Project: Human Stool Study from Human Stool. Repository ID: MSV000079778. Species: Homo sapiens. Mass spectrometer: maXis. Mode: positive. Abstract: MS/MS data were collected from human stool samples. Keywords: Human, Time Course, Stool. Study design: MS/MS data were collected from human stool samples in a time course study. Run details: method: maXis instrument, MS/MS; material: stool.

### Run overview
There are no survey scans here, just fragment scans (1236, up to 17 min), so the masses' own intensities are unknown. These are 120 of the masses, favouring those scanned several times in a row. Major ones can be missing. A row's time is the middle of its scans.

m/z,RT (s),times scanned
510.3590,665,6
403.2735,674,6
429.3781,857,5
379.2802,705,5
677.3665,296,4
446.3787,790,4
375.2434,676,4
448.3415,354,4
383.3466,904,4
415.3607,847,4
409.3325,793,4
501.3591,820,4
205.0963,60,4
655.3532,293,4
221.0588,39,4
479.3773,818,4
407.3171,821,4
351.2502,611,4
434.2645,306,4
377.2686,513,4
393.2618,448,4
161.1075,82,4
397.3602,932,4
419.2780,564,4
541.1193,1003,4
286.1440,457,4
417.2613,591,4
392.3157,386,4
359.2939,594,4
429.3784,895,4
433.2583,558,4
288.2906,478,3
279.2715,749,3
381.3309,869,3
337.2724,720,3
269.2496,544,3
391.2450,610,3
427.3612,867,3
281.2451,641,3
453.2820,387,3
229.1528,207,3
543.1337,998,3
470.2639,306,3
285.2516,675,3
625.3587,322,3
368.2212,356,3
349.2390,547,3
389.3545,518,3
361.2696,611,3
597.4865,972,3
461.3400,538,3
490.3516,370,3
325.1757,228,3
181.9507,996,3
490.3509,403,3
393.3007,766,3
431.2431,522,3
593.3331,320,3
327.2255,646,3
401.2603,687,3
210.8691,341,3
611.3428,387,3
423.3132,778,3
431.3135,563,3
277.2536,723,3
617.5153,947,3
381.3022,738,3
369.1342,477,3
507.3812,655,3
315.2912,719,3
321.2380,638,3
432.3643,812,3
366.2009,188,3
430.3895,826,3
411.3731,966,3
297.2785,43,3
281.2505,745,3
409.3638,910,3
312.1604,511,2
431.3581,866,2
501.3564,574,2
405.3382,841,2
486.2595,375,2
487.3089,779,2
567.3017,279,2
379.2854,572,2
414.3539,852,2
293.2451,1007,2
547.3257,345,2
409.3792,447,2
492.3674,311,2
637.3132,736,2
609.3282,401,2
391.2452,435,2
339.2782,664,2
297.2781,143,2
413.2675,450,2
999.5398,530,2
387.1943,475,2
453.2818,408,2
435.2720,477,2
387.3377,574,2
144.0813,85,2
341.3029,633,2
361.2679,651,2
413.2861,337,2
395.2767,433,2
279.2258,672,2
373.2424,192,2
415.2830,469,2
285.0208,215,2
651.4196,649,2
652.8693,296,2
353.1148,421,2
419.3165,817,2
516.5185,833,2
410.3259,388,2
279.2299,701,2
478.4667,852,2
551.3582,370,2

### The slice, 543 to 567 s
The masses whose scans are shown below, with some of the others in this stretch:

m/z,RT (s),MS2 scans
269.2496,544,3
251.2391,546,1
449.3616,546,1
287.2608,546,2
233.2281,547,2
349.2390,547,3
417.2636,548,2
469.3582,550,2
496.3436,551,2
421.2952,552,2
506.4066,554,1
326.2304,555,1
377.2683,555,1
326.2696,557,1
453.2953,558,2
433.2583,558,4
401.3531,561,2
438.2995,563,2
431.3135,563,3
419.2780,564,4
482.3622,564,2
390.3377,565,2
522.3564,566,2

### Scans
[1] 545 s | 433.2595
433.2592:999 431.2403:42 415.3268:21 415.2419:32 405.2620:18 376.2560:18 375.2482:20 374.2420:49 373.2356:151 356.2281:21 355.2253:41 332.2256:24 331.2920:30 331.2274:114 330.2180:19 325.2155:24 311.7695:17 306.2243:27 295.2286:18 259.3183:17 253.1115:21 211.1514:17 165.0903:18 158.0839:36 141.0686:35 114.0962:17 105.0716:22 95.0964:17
Best ion formula, uncertain: C25H37O6+. A better scan would help confirm this.
Structure candidates for C25H36O6 [M+H]+, most likely first: 0.15 CC(=O)OC1CC2(C)C(C(C)=O)CCC2C2CCC3CC4(CC(=O)C3(C)C12)OCCO4; 0.85 none of these
Fragment ions: 433.2592 = C25H37O6+ (precursor); 405.2620 = C24H37O5+ (loss of CO); 373.2356 = C23H33O4+ (loss of C2H4O2); 355.2253 = C23H31O3+ (loss of C2H6O3); 331.2274 = C21H31O3+ (loss of C4H6O3); 325.2155 = C22H29O2+ (loss of C3H8O4); 295.2286 = C18H31O3+ (loss of C7H6O3); 211.1514 = C16H19+; 165.0903 = C10H13O2+; 141.0686 = C11H9+; 105.0716 = C8H9+

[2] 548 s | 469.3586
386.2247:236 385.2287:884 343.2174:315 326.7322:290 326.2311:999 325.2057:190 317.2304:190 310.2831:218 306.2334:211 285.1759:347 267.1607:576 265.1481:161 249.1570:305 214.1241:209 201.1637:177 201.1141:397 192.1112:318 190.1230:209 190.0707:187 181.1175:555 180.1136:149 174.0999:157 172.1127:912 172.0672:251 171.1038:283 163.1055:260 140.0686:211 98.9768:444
Unassigned.

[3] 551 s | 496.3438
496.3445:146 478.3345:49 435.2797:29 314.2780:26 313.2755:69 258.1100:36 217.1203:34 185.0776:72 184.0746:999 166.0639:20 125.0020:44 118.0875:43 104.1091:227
Composition C24H51NO7P+; not identified further. Likely class: Glycerophospholipids.
Fragment ions: 496.3445 = C24H51NO7P+ (precursor); 478.3345 = C24H49NO6P+ (loss of H2O); 313.2755 = C19H37O3+ (loss of C5H14NO4P); 125.0020 = C2H6O4P+; 118.0875 = C5H12NO2+; 104.1091 = C5H14NO+

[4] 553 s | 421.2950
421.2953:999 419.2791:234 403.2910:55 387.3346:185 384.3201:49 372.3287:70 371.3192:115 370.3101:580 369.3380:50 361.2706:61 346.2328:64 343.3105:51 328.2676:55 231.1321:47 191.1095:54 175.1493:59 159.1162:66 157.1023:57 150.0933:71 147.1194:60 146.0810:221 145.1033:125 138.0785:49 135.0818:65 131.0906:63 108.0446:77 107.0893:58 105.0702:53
Neutral losses: C2H4O2 to 361.2706. Fragments with one fitting formula: 146.0810 C6H12NO3+.

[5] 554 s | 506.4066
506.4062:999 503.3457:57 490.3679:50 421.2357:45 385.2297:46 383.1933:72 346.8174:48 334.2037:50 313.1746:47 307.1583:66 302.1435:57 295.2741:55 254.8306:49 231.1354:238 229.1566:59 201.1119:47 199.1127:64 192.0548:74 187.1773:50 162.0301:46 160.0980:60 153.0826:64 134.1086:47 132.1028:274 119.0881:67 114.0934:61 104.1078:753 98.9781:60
Fragments with one fitting formula: 114.0934 C6H12NO+, 104.1078 C5H14NO+. Often a marker: 104.1078 (choline); isomers are possible.

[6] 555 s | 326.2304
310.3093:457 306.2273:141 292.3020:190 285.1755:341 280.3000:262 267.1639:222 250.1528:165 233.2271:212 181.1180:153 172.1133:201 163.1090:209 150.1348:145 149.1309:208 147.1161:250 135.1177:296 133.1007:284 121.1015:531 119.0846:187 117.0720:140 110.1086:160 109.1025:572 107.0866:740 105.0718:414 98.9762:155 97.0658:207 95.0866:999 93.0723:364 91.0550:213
Best ion formula, uncertain: C18H32NO4+.
Fragment ions: 233.2271 = C17H29+ (loss of CH3NO4); 172.1133 = C12H14N+; 147.1161 = C11H15+ (loss of C7H17NO4); 135.1177 = C10H15+ (loss of C8H17NO4); 133.1007 = C10H13+ (loss of C8H19NO4); 121.1015 = C9H13+; 119.0846 = C9H11+; 117.0720 = C9H9+; 109.1025 = C8H13+; 107.0866 = C8H11+; 105.0718 = C8H9+; 97.0658 = C6H9O+; 95.0866 = C7H11+; 91.0550 = C7H7+

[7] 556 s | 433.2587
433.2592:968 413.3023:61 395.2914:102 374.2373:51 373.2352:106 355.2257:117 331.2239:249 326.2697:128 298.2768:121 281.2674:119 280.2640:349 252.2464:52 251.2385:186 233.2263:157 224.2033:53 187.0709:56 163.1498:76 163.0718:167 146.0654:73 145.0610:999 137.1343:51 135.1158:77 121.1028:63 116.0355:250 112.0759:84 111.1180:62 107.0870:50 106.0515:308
Neutral losses: C2H4O2 to 373.2352. Fragments with one fitting formula: 163.1498 C12H19+, 137.1343 C10H17+, 121.1028 C9H13+, 111.1180 C8H15+, 107.0870 C8H11+.

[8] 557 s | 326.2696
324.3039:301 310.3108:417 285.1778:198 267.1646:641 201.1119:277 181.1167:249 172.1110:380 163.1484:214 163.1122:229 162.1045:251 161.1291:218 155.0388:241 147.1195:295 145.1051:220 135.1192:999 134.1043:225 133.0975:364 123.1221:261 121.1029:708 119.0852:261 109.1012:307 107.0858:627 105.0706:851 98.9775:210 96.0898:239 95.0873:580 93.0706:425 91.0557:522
Best ion formula, uncertain: C19H36NO3+.
Fragment ions: 172.1110 = C12H14N+; 163.1484 = C12H19+ (loss of C7H17NO3); 163.1122 = C11H15O+; 135.1192 = C10H15+ (loss of C9H21NO3); 121.1029 = C9H13+; 119.0852 = C9H11+; 109.1012 = C8H13+; 107.0858 = C8H11+; 105.0706 = C8H9+; 95.0873 = C7H11+; 93.0706 = C7H9+; 91.0557 = C7H7+

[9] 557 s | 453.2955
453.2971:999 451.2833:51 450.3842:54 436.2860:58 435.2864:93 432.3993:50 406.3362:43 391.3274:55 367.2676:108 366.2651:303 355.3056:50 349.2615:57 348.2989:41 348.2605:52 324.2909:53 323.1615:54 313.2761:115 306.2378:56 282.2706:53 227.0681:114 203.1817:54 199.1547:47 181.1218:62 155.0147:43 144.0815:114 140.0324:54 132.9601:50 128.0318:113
[M+Na]+ of C22H42N2O6; a weak lead is N-3-hydroxy-13-methyl-hexadecanoyl glycyl-serine, CC(C)CCCCCCCCCCCC(O)CC(=O)NCC(=O)NC(CO)C(=O)O or something close to it. Likely class: Carboxylic acids and derivatives. This ion alone may not settle the call.
Fragment ions: 453.2971 = C22H42N2NaO6+ (precursor); 435.2864 = C22H40N2NaO5+ (loss of H2O); 349.2615 = C18H37O6+ (loss of C4H5N2Na); 323.1615 = C14H24N2NaO5+ (loss of C8H18O); 313.2761 = C19H37O3+ (loss of C3H5N2NaO3); 306.2378 = C17H33NNaO2+ (loss of C5H9NO4); 203.1817 = C15H23+; 144.0815 = C10H10N+; 140.0324 = C4H7NNaO3+; 128.0318 = C3H7NNaO3+

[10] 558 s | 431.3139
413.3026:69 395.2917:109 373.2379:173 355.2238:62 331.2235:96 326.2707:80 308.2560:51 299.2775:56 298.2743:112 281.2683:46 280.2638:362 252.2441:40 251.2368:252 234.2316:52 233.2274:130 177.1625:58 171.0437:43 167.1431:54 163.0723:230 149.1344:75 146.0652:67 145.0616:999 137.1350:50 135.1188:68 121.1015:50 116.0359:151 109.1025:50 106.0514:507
[M+H]+ of C22H42N2O6; a weak lead is N-3-hydroxy-13-methyl-hexadecanoyl glycyl-serine, CC(C)CCCCCCCCCCCC(O)CC(=O)NCC(=O)NC(CO)C(=O)O or something close to it. Likely class: Carboxylic acids and derivatives.
Fragment ions: 413.3026 = C22H41N2O5+ (loss of H2O); 395.2917 = C22H39N2O4+ (loss of 2 H2O); 373.2379 = C18H33N2O6+ (loss of C4H10); 331.2235 = C16H31N2O5+ (loss of C6H12O); 326.2707 = C19H36NO3+ (loss of C3H7NO3); 308.2560 = C19H34NO2+ (loss of C3H9NO4); 298.2743 = C18H36NO2+ (loss of C4H7NO4); 280.2638 = C18H34NO+ (loss of C4H9NO5); 251.2368 = C17H31O+ (loss of C5H12N2O5); 233.2274 = C17H29+ (loss of C5H14N2O6); 171.0437 = C11H7O2+; 167.1431 = C11H19O+; 163.0723 = C5H11N2O4+; 149.1344 = C11H17+; 145.0616 = C5H9N2O3+; 135.1188 = C10H15+; 121.1015 = C9H13+; 116.0359 = C4H6NO3+; 109.1025 = C8H13+; 106.0514 = C3H8NO3+

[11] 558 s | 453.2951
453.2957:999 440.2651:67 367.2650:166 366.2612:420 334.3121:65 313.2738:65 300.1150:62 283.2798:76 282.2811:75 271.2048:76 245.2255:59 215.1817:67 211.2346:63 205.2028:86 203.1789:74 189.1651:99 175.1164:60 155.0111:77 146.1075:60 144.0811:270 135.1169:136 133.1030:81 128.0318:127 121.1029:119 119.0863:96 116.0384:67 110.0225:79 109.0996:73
[M+Na]+ of C22H42N2O6; a weak lead is N-3-hydroxy-13-methyl-hexadecanoyl glycyl-serine, CC(C)CCCCCCCCCCCC(O)CC(=O)NCC(=O)NC(CO)C(=O)O or something close to it. Likely class: Carboxylic acids and derivatives. This ion alone may not settle the call.
Fragment ions: 453.2957 = C22H42N2NaO6+ (precursor); 334.3121 = C20H41NNaO+ (loss of C2HNO5); 313.2738 = C19H37O3+ (loss of C3H5N2NaO3); 282.2811 = C18H36NO+ (loss of C4H6NNaO5); 215.1817 = C16H23+; 189.1651 = C14H21+; 144.0811 = C10H10N+; 135.1169 = C10H15+; 133.1030 = C10H13+; 128.0318 = C3H7NNaO3+; 121.1029 = C9H13+; 119.0863 = C9H11+

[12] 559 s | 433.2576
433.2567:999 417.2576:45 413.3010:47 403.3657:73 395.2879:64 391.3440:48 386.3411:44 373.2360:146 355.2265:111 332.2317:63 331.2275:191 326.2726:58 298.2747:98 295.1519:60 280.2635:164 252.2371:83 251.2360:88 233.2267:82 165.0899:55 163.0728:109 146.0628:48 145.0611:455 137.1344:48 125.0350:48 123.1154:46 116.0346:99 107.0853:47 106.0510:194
Neutral losses: C2H4O2 to 373.2360. Fragments with one fitting formula: 137.1344 C10H17+.

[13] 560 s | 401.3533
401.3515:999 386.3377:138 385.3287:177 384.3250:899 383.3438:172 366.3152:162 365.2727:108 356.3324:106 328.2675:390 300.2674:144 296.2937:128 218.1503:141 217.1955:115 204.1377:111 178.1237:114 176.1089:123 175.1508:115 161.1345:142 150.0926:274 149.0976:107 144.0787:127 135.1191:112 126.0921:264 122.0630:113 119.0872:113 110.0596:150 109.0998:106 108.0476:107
Level 4: C26H45N2O+.
Fragment ions: 401.3515 = C26H45N2O+ (precursor); 384.3250 = C26H42NO+ (loss of NH3); 383.3438 = C26H43N2+ (loss of H2O); 366.3152 = C26H40N+ (loss of H2O + NH3); 356.3324 = C25H42N+ (loss of CH3NO); 328.2675 = C22H34NO+ (loss of C4H11N); 300.2674 = C21H34N+ (loss of C5H11NO); 296.2937 = C19H38NO+ (loss of C7H7N); 217.1955 = C16H25+ (loss of C10H20N2O); 204.1377 = C13H18NO+ (loss of C13H27N); 178.1237 = C11H16NO+; 176.1089 = C11H14NO+; 175.1508 = C13H19+; 161.1345 = C12H17+; 150.0926 = C9H12NO+; 149.0976 = C10H13O+; 135.1191 = C10H15+; 126.0921 = C7H12NO+; 119.0872 = C9H11+; 110.0596 = C6H8NO+; 109.0998 = C8H13+

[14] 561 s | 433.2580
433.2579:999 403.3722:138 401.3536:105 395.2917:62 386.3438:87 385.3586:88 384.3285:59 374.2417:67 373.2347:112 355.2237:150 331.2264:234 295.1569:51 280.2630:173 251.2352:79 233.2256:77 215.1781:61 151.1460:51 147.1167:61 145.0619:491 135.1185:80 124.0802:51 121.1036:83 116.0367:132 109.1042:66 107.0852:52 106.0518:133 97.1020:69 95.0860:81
Neutral losses: C2H4O2 to 373.2347. Fragments with one fitting formula: 135.1185 C10H15+, 97.1020 C7H13+.

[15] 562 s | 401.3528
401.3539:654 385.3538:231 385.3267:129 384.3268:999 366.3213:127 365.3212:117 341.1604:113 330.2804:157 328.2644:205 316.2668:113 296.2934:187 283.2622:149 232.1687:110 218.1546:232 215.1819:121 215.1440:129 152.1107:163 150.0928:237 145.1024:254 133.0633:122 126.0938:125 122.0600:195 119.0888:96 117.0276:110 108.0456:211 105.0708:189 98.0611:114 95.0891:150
Neutral losses: NH3 to 384.3268. Candidate ion formulas, none certain: C26H45N2O+, score 0.89. Top candidate: [M+H]+ of C26H44N2O. Assuming C26H45N2O+: fragments: 385.3267 C25H41N2O+, 384.3268 C26H42NO+, 330.2804 C22H36NO+, 328.2644 C22H34NO+, 316.2668 C21H34NO+, 296.2934 C19H38NO+, 232.1687 C15H22NO+, 218.1546 C14H20NO+, 215.1819 C16H23+, 215.1440 C15H19O+, 150.0928 C9H12NO+, 145.1024 C11H13+, 122.0600 C7H8NO+, 108.0456 C6H6NO+, 105.0708 C8H9+, 98.0611 C5H8NO+.

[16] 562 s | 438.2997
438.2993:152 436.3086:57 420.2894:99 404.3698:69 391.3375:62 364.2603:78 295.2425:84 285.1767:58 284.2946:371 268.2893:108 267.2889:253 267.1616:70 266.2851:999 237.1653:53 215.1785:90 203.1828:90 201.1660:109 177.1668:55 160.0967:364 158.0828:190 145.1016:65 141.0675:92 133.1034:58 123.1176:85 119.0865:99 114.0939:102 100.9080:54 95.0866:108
A weak lead: LPE O-16:1, C21H44NO6P, [M+H]+.
Fragment ions: 438.2993 = C21H45NO6P+ (precursor); 420.2894 = C21H43NO5P+ (loss of H2O); 364.2603 = C18H39NO4P+ (loss of C3H6O2); 295.2425 = C15H36O3P+ (loss of C6H9NO3); 284.2946 = C18H38NO+ (loss of C3H7O5P); 266.2851 = C18H36N+ (loss of C3H9O6P); 237.1653 = C18H21+; 215.1785 = C16H23+; 201.1660 = C15H21+; 160.0967 = C7H14NO3+; 158.0828 = C7H12NO3+; 145.1016 = C11H13+; 141.0675 = C4H14O3P+; 133.1034 = C10H13+; 123.1176 = C9H15+; 119.0865 = C9H11+; 95.0866 = C7H11+

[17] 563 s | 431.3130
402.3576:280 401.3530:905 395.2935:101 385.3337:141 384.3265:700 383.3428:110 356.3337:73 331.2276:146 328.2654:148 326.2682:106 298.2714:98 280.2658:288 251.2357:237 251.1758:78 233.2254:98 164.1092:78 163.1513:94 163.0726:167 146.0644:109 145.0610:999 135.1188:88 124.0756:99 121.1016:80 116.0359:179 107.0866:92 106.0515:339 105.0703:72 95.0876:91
[M+H]+ of C22H42N2O6; a weak lead is N-3-hydroxy-13-methyl-hexadecanoyl glycyl-serine, CC(C)CCCCCCCCCCCC(O)CC(=O)NCC(=O)NC(CO)C(=O)O or something close to it. Likely class: Carboxylic acids and derivatives. A better scan would help confirm this.
Fragment ions: 395.2935 = C22H39N2O4+ (loss of 2 H2O); 326.2682 = C19H36NO3+ (loss of C3H7NO3); 280.2658 = C18H34NO+ (loss of C4H9NO5); 251.2357 = C17H31O+ (loss of C5H12N2O5); 164.1092 = C10H14NO+; 163.0726 = C5H11N2O4+; 145.0610 = C5H9N2O3+; 135.1188 = C10H15+; 124.0756 = C7H10NO+; 121.1016 = C9H13+; 116.0359 = C4H6NO3+; 107.0866 = C8H11+; 106.0515 = C3H8NO3+; 105.0703 = C8H9+; 95.0876 = C7H11+

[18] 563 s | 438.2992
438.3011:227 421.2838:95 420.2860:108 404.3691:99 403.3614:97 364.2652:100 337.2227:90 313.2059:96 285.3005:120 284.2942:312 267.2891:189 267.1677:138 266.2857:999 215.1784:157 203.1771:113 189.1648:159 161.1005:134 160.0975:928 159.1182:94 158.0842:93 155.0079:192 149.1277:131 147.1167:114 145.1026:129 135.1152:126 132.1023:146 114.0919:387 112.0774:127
Best ion formula, uncertain: C21H45NO6P+. A better scan would help confirm this.
Fragment ions: 438.3011 = C21H45NO6P+ (precursor); 420.2860 = C21H43NO5P+ (loss of H2O); 364.2652 = C18H39NO4P+ (loss of C3H6O2); 284.2942 = C18H38NO+ (loss of C3H7O5P); 266.2857 = C18H36N+ (loss of C3H9O6P); 215.1784 = C16H23+; 189.1648 = C14H21+; 160.0975 = C7H14NO3+; 159.1182 = C12H15+; 147.1167 = C11H15+; 145.1026 = C11H13+; 132.1023 = C6H14NO2+; 114.0919 = C6H12NO+; 112.0774 = C6H10NO+

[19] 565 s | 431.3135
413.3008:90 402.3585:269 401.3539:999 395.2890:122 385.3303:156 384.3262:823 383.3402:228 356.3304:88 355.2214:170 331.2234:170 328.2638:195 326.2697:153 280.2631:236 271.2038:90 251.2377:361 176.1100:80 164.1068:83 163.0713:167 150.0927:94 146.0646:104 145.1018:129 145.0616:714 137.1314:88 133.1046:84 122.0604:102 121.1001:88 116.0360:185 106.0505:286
Best ion formula, uncertain: C27H43O4+. A better scan would help confirm this. Much of the strong signal is not assigned to this ion.

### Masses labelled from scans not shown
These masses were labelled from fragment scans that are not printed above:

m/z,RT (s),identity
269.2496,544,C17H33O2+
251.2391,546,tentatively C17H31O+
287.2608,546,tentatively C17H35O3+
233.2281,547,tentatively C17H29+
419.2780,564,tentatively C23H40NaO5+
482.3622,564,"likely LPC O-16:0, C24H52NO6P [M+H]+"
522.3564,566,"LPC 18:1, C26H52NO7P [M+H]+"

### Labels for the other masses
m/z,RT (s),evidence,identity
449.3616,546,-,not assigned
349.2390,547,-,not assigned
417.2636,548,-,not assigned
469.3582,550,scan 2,not assigned
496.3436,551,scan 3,C24H51NO7P+
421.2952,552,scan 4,not assigned
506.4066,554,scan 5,not assigned
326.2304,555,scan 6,tentatively C18H32NO4+
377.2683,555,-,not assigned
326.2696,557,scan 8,tentatively C19H36NO3+
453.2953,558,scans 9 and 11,"tentatively N-3-hydroxy-13-methyl-hexadecanoyl glycyl-serine or an isomer, C22H42N2O6 [M+Na]+"
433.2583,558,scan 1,tentatively C25H37O6+
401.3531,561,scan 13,C26H45N2O+
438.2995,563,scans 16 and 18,"tentatively LPE O-16:1, C21H44NO6P [M+H]+"
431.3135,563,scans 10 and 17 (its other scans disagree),"tentatively N-3-hydroxy-13-methyl-hexadecanoyl glycyl-serine or an isomer, C22H42N2O6 [M+H]+"
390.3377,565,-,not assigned